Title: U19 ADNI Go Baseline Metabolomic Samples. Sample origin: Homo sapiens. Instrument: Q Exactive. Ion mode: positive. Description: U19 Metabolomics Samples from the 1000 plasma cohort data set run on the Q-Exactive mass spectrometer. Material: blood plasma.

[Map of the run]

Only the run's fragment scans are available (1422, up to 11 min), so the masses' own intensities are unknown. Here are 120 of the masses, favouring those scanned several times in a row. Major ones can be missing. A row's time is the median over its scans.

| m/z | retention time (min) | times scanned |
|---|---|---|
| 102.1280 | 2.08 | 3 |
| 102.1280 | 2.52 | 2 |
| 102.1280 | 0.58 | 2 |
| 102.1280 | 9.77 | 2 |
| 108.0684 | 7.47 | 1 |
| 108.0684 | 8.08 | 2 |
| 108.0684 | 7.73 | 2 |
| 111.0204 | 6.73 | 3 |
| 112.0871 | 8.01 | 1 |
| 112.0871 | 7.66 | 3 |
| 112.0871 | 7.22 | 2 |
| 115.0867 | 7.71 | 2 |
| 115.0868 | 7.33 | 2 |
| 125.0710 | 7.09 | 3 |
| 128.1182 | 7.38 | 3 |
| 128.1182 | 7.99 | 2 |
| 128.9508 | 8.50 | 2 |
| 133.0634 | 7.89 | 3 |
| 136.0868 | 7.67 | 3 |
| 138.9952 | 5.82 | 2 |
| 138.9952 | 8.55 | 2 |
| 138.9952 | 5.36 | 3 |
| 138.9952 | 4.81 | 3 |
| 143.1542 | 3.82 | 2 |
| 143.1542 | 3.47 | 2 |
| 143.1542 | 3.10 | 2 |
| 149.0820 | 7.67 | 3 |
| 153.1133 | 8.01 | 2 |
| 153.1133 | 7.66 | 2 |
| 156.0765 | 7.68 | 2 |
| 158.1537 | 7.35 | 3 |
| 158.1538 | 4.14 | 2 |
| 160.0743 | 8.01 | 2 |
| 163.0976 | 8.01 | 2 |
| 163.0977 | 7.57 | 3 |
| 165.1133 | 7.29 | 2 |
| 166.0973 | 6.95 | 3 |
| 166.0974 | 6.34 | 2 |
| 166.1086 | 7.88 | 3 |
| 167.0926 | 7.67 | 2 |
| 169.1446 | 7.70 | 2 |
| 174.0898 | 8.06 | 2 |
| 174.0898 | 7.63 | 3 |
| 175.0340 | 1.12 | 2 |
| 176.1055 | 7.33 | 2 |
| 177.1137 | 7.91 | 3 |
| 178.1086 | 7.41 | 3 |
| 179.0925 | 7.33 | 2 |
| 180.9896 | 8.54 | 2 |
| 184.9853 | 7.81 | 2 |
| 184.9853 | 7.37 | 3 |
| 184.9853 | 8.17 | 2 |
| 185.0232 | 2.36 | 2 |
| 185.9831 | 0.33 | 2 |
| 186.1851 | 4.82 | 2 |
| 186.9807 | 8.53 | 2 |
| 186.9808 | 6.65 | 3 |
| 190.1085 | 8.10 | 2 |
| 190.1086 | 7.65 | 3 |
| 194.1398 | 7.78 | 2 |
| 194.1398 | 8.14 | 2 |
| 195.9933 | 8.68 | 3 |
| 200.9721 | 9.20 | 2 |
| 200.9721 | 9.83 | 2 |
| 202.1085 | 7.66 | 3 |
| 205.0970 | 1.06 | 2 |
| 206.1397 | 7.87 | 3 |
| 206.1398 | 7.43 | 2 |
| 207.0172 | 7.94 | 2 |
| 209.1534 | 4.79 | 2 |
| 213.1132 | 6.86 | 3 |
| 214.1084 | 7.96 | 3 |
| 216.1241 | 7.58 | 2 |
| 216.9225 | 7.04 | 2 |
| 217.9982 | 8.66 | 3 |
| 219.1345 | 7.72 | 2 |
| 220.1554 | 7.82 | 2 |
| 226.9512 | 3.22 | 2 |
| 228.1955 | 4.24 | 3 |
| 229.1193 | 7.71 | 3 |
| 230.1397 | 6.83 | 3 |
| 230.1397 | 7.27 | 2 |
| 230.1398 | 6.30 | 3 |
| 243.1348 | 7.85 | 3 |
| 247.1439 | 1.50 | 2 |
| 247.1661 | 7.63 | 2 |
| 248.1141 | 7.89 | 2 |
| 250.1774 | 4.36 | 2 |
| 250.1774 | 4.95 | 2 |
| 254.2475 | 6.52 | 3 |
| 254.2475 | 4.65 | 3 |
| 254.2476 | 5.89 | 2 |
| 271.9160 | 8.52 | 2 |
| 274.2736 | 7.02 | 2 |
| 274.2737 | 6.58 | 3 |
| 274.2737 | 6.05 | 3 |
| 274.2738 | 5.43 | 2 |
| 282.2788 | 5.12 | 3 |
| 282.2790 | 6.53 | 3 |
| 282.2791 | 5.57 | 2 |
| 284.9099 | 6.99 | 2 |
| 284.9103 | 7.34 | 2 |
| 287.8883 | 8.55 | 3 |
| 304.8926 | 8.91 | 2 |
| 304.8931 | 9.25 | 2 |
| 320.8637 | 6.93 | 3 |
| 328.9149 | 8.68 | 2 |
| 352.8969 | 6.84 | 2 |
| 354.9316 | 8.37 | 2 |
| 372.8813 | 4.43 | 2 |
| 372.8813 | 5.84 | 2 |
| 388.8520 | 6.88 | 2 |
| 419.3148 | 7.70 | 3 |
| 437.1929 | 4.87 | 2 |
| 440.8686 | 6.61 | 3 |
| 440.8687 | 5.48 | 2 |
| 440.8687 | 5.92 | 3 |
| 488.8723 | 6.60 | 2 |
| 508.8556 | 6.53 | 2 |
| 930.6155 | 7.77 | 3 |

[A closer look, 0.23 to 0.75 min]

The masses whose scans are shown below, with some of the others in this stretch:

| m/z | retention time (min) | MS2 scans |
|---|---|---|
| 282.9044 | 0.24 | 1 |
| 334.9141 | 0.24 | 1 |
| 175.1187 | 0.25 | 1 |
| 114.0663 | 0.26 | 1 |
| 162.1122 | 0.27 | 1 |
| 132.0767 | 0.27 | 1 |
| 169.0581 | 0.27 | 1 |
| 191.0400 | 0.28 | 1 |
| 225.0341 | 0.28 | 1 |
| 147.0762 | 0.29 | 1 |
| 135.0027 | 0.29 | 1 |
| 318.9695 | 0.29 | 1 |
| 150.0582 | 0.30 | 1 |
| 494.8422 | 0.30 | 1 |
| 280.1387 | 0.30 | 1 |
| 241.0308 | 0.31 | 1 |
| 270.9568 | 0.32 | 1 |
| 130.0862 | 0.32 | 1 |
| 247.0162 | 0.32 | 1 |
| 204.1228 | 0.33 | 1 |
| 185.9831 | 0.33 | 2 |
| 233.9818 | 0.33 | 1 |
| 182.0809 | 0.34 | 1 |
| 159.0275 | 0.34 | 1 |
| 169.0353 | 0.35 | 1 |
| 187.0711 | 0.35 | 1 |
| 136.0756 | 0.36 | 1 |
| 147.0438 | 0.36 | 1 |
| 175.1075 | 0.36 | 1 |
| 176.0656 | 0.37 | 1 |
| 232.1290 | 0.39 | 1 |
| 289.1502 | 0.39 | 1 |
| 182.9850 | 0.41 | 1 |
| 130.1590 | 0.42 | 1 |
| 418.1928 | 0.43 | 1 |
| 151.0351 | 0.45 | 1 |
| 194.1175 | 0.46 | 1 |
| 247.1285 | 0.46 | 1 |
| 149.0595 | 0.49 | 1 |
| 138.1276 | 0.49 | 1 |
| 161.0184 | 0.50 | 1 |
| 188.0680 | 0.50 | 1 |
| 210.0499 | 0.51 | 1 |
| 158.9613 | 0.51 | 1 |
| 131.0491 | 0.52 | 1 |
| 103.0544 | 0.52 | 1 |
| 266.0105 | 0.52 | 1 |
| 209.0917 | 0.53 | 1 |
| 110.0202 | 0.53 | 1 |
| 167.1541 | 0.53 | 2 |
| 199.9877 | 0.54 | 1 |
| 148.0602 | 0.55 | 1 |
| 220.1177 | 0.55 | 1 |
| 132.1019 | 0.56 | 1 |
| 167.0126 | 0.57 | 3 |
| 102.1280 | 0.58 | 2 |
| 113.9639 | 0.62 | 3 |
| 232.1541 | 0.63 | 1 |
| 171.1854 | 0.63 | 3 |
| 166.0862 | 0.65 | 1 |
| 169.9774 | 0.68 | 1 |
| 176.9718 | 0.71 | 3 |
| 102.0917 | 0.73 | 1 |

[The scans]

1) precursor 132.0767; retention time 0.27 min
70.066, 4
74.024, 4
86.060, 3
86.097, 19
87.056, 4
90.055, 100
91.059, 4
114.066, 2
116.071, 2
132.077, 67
[M+H]+ of C4H9N3O2, probably Creatine, CN(CC(=O)O)C(=N)N. Likely class: Carboxylic acids and derivatives.
Possible structures for C4H9N3O2 [M+H]+ (probability): Creatine, CN(CC(=O)O)C(=N)N (89%); not listed (11%)
Peak formulas, by exact mass: 87.056 = C3H7N2O+ (CH3NO lost); 90.055 = C3H8NO2+ (CH2N2 lost); 132.077 = C4H10N3O2+ precursor

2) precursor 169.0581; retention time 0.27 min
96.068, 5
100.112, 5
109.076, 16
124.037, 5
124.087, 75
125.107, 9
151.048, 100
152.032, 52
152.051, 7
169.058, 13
C5H10N2O3, seen as [M+Na]+; assigned to Glutamine, NC(=O)CCC(N)C(=O)O. Likely class: Carboxylic acids and derivatives.
Possible structures for C5H10N2O3 [M+Na]+ (probability): Glutamine, NC(=O)CCC(N)C(=O)O (93%); not listed (7%)
Peak formulas, by exact mass: 124.037 = C4H7NNaO2+ (CH3NO lost); 151.048 = C5H8N2NaO2+ (H2O lost); 152.032 = C5H7NNaO3+ (NH3 lost); 169.058 = C5H10N2NaO3+ precursor

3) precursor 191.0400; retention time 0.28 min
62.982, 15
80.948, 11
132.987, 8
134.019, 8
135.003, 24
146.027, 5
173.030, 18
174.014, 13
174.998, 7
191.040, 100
Elutes with scan 2, and together they fit one molecule, C5H10N2O3, as [M+Na]+ there and [M+2Na-H]+ here. Going by this scan only: Losses from the precursor: NH3 to 174.014, H2O to 173.030.

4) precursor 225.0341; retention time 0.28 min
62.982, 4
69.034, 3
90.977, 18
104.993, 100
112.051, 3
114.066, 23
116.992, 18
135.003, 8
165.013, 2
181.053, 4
Formula candidates: C7H14O4PS+ 0.30.

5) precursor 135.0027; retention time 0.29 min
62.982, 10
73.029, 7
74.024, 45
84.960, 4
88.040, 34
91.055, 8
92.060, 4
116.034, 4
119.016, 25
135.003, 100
No confident match or formula.

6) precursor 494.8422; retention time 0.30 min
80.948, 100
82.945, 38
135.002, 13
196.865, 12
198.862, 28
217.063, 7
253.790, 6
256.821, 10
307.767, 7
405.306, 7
Reads as inorganic or metal-containing ion.

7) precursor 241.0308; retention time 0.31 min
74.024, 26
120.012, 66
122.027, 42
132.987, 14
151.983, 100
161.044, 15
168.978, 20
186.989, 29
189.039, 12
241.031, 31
[M+H]+ of C6H12N2O4S2, probably Cystine, NC(CSSCC(N)C(=O)O)C(=O)O. Likely class: Carboxylic acids and derivatives.
Possible structures for C6H12N2O4S2 [M+H]+ (probability): Cystine, NC(CSSCC(N)C(=O)O)C(=O)O (88%); not listed (12%)
Peak formulas, by exact mass: 74.024 = C2H4NO2+ (C4H9NO2S2 lost); 120.012 = C3H6NO2S+ (C3H7NO2S lost); 122.027 = C3H8NO2S+ (C3H5NO2S lost); 151.983 = C3H6NO2S2+ (C3H7NO2 lost); 241.031 = C6H13N2O4S2+ precursor

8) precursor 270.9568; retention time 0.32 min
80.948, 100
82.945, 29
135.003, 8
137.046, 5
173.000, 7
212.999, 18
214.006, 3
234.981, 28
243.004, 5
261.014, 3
Reads as inorganic or metal-containing ion. This scan alone may not settle the call.

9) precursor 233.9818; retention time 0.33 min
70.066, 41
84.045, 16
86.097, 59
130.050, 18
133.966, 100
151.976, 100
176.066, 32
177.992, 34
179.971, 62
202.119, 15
No annotation.

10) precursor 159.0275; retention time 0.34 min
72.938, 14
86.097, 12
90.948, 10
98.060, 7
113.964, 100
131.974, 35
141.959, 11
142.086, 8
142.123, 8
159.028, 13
Reads as inorganic or metal-containing ion. This scan alone may not settle the call.

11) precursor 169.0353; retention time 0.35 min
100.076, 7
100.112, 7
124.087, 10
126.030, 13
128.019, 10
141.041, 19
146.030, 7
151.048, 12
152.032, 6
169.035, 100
Composition C5H5N4O3+; not identified further. This scan alone may not settle the call.

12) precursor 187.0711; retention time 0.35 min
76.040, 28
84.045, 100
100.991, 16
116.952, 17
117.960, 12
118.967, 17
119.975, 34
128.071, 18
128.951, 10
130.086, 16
Ion formula probably C7H11N2O4+. Likely class: Carboxylic acids and derivatives.
Peak formulas, by exact mass: 76.040 = C2H6NO2+ (C5H5NO2 lost); 84.045 = C4H6NO+ (C3H5NO3 lost); 128.071 = C6H10NO2+ (CHNO2 lost)

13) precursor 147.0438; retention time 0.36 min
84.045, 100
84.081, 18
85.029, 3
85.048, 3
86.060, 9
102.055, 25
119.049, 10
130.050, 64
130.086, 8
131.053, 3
Fragments with one fitting formula: 86.060 C4H8NO+, 84.081 C5H10N+, 84.045 C4H6NO+. Commonly read as 84.081 (lysine or pipecolate immonium), 84.045 (glutamate or glutamine fragment), though other structures fit.

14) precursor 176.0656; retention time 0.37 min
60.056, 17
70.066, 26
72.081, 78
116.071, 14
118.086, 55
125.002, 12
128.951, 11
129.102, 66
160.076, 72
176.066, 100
No annotation.

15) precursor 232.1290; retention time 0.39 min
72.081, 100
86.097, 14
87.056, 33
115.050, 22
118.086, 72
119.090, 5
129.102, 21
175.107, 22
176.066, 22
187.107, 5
Tentatively Gly-Gly-Val, CC(C)C(NC(=O)CNC(=O)CN)C(=O)O or a related isomer (C9H17N3O4, [M+H]+). Likely class: Carboxylic acids and derivatives.
Peak formulas, by exact mass: 72.081 = C4H10N+ (C5H8N2O4 lost); 86.097 = C5H12N+ (C4H6N2O4 lost); 87.056 = C3H7N2O+ (C6H11NO3 lost); 115.050 = C4H7N2O2+ (C5H11NO2 lost); 118.086 = C5H12NO2+ (C4H6N2O2 lost); 129.102 = C6H13N2O+ (C3H5NO3 lost); 175.107 = C7H15N2O3+ (C2H3NO lost); 187.107 = C8H15N2O3+ (CH3NO lost)

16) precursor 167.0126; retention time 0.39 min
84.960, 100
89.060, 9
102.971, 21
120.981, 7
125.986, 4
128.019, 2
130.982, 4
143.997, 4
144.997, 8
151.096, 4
Reads as inorganic or metal-containing ion.

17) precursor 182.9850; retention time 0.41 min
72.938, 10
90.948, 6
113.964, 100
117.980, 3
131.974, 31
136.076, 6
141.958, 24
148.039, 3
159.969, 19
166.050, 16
Reads as inorganic or metal-containing ion.

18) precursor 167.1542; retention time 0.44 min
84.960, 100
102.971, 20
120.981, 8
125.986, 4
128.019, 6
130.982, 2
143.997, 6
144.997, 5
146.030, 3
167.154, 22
Ion formula probably C10H19N2+. This spectrum alone may not be enough to confirm it. Some main peaks are unassigned, so the spectrum may be mixed.

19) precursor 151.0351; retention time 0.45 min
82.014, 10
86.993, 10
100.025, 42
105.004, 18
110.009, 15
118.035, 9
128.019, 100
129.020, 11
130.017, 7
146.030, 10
Reads as magnesium adduct ion (MgC5H7N2O2+).

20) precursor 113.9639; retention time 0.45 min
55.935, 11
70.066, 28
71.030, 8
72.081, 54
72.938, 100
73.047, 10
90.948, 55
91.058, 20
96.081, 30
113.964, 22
Reads as iron adduct ion (FeC2H4NO+). This scan alone may not settle the call.

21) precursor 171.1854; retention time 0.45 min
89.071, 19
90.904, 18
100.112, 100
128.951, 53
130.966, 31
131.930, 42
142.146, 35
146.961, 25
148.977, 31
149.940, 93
Likely formula C10H22N2 ([M+H]+, ion C10H23N2+). Some main peaks are unassigned, so the spectrum may be mixed.

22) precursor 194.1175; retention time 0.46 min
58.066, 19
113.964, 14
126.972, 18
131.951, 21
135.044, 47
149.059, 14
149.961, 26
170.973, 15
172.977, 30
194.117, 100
Composition C11H16NO2+; not identified further. This scan alone may not settle the call.

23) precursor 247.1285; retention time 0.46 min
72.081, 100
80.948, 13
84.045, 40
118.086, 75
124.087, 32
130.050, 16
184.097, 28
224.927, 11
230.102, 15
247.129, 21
Tentatively gamma-glutamylvaline, CC(C)C(NC(=O)CCC(N)C(=O)O)C(=O)O (C10H18N2O5, [M+H]+). Likely class: Carboxylic acids and derivatives.
Possible structures for C10H18N2O5 [M+H]+ (probability): gamma-glutamylvaline, CC(C)C(NC(=O)CCC(N)C(=O)O)C(=O)O (69%); 2-amino-5-[[(1S)-1-carboxybutyl]amino]-5-oxopentanoic acid, CCCC(NC(=O)CCC(N)C(=O)O)C(=O)O (4%); not listed (27%)
Peak formulas, by exact mass: 72.081 = C4H10N+ (C6H9NO5 lost); 84.045 = C4H6NO+ (C6H13NO4 lost); 118.086 = C5H12NO2+ (C5H7NO3 lost); 130.050 = C5H8NO3+ (C5H11NO2 lost); 184.097 = C9H14NO3+ (CH5NO2 lost); 230.102 = C10H16NO5+ (NH3 lost); 247.129 = C10H19N2O5+ precursor

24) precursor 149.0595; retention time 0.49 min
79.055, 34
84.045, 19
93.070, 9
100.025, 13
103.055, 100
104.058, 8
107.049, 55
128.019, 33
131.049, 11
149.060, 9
Likely formula C9H8O2 ([M+H]+, ion C9H9O2+).
Possible structures (probability): O=C(O)CC(O)c1ccccc1 as [M+H-H2O]+ (16%); 3-Isochromanone, O=C1Cc2ccccc2CO1 as [M+H]+ (3%); not listed (81%)
Peak formulas, by exact mass: 79.055 = C6H7+ (C3H2O2 lost); 93.070 = C7H9+ (C2O2 lost); 103.055 = C8H7+ (CH2O2 lost); 107.049 = C7H7O+ (C2H2O lost); 131.049 = C9H7O+ (H2O lost); 149.060 = C9H9O2+ precursor

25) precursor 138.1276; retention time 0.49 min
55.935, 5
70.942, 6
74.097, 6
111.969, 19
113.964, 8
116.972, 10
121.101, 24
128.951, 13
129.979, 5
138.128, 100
Composition C9H16N+; not identified further.

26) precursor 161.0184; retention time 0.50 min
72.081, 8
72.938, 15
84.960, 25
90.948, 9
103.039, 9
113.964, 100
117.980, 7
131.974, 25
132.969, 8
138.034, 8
Reads as inorganic or metal-containing ion.

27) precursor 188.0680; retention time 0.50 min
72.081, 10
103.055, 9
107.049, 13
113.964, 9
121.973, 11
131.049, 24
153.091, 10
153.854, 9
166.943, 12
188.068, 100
Ion formula probably C9H11NNaO2+. This scan alone may not settle the call.

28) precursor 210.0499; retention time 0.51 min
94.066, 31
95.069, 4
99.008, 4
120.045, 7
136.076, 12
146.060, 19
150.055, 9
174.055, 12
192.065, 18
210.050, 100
Fragments with one fitting formula: 99.008 C4H3O3+.

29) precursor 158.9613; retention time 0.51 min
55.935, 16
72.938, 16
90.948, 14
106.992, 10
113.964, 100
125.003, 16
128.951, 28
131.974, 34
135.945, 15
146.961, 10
Reads as salt cluster ion.

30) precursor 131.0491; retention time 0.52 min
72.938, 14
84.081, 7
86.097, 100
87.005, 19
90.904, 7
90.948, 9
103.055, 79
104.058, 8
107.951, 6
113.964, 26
Losses from the precursor: CO to 103.055. Fragments with one fitting formula: 103.055 C8H7+, 84.081 C5H10N+.

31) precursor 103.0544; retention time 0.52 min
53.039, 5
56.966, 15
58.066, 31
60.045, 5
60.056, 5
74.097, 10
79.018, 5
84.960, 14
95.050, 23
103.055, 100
Ion formula probably C8H7+. Possibly formed in the source.

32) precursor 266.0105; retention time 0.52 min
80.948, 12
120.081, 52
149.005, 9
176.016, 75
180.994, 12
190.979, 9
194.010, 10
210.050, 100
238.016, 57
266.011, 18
Reads as iron adduct ion (FeC10H12NO4+). This scan alone may not settle the call.

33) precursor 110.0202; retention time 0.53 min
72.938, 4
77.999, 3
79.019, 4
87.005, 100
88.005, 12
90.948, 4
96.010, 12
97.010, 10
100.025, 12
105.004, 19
Reads as inorganic or metal-containing ion.

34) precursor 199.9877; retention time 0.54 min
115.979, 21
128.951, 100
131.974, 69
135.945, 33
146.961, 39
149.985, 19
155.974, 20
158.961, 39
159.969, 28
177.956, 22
Reads as inorganic or metal-containing ion.

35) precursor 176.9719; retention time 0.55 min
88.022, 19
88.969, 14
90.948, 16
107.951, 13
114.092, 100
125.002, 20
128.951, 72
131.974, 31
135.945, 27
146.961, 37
Reads as inorganic or metal-containing ion.

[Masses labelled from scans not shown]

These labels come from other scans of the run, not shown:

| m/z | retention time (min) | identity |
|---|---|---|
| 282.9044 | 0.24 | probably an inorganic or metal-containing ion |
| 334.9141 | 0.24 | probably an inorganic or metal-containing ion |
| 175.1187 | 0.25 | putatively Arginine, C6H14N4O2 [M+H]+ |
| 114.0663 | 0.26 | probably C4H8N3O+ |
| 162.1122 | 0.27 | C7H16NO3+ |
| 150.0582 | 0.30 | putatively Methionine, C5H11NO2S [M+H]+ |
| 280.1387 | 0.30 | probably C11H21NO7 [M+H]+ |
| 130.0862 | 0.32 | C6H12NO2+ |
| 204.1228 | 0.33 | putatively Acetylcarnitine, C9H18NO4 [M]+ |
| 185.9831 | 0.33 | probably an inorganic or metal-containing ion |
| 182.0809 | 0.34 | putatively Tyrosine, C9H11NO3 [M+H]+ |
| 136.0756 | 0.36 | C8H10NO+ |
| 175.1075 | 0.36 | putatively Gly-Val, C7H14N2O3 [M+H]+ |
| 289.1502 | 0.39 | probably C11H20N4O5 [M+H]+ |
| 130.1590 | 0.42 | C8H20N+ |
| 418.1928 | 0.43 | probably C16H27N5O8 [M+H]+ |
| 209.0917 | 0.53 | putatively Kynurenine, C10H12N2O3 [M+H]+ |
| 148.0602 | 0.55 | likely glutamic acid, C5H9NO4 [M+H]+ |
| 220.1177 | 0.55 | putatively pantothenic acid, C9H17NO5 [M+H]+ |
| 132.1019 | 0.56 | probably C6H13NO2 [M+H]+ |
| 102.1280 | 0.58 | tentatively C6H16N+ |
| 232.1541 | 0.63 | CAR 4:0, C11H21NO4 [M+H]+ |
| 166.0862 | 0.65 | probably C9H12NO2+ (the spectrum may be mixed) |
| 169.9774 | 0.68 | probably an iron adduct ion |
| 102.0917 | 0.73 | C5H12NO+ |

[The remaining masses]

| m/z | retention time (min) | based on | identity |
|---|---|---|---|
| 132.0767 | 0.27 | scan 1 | likely Creatine, C4H9N3O2 [M+H]+ |
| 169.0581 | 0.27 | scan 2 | Glutamine, C5H10N2O3 [M+Na]+ |
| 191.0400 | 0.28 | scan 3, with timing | probably [M+2Na-H]+ of the molecule that gives 169.0581 (Glutamine) |
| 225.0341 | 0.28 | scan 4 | not assigned |
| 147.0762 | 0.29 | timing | probably [M+H]+ of the molecule that gives 169.0581 (Glutamine) |
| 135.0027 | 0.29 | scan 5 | not assigned |
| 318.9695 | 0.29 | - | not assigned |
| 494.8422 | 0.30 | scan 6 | probably an inorganic or metal-containing ion |
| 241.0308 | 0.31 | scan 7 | likely Cystine, C6H12N2O4S2 [M+H]+ |
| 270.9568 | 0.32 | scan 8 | probably an inorganic or metal-containing ion |
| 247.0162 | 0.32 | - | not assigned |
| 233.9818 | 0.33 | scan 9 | not assigned |
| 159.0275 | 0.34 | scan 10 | probably an inorganic or metal-containing ion |
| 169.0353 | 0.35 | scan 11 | probably C5H5N4O3+ |
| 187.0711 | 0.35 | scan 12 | tentatively C7H11N2O4+ |
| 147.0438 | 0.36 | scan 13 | not assigned |
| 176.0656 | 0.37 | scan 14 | not assigned |
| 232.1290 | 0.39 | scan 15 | tentatively Gly-Gly-Val or an isomer, C9H17N3O4 [M+H]+ |
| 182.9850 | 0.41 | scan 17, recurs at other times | probably an inorganic or metal-containing ion (perhaps background, or a peak's tail) |
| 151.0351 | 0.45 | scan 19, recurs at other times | probably a magnesium adduct ion (perhaps background, or a peak's tail) |
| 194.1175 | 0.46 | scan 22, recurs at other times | probably C11H16NO2+ (perhaps background, or a peak's tail) |
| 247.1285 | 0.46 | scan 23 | tentatively gamma-glutamylvaline, C10H18N2O5 [M+H]+ |
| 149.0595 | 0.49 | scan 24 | probably C9H8O2 [M+H]+ |
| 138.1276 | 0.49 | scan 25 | probably C9H16N+ |
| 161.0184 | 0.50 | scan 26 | probably an inorganic or metal-containing ion |
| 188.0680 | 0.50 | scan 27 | tentatively C9H11NNaO2+ |
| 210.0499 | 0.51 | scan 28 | not assigned |
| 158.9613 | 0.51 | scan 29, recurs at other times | probably a salt cluster ion (perhaps background, or a peak's tail) |
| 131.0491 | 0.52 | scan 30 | not assigned |
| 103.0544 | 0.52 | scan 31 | tentatively C8H7+ |
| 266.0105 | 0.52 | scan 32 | probably an iron adduct ion |
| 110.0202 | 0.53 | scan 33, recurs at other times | probably an inorganic or metal-containing ion (perhaps background, or a peak's tail) |
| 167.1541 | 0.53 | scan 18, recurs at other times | tentatively C10H19N2+ (the spectrum may be mixed) (perhaps background, or a peak's tail) |
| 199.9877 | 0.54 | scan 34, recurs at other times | probably an inorganic or metal-containing ion (perhaps background, or a peak's tail) |
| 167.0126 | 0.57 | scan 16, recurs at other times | probably an inorganic or metal-containing ion (perhaps background, or a peak's tail) |
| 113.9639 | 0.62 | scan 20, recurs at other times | probably an iron adduct ion (perhaps background, or a peak's tail) |
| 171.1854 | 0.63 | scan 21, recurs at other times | probably C10H22N2 [M+H]+ (the spectrum may be mixed) (perhaps background, or a peak's tail) |
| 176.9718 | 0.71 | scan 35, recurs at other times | probably an inorganic or metal-containing ion (perhaps background, or a peak's tail) |

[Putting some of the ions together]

- At 0.27 min, 3 masses probably come from one molecule, Glutamine (C5H10N2O3): 169.0581 [M+Na]+, 147.0762 [M+H]+ and 191.0400 [M+2Na-H]+.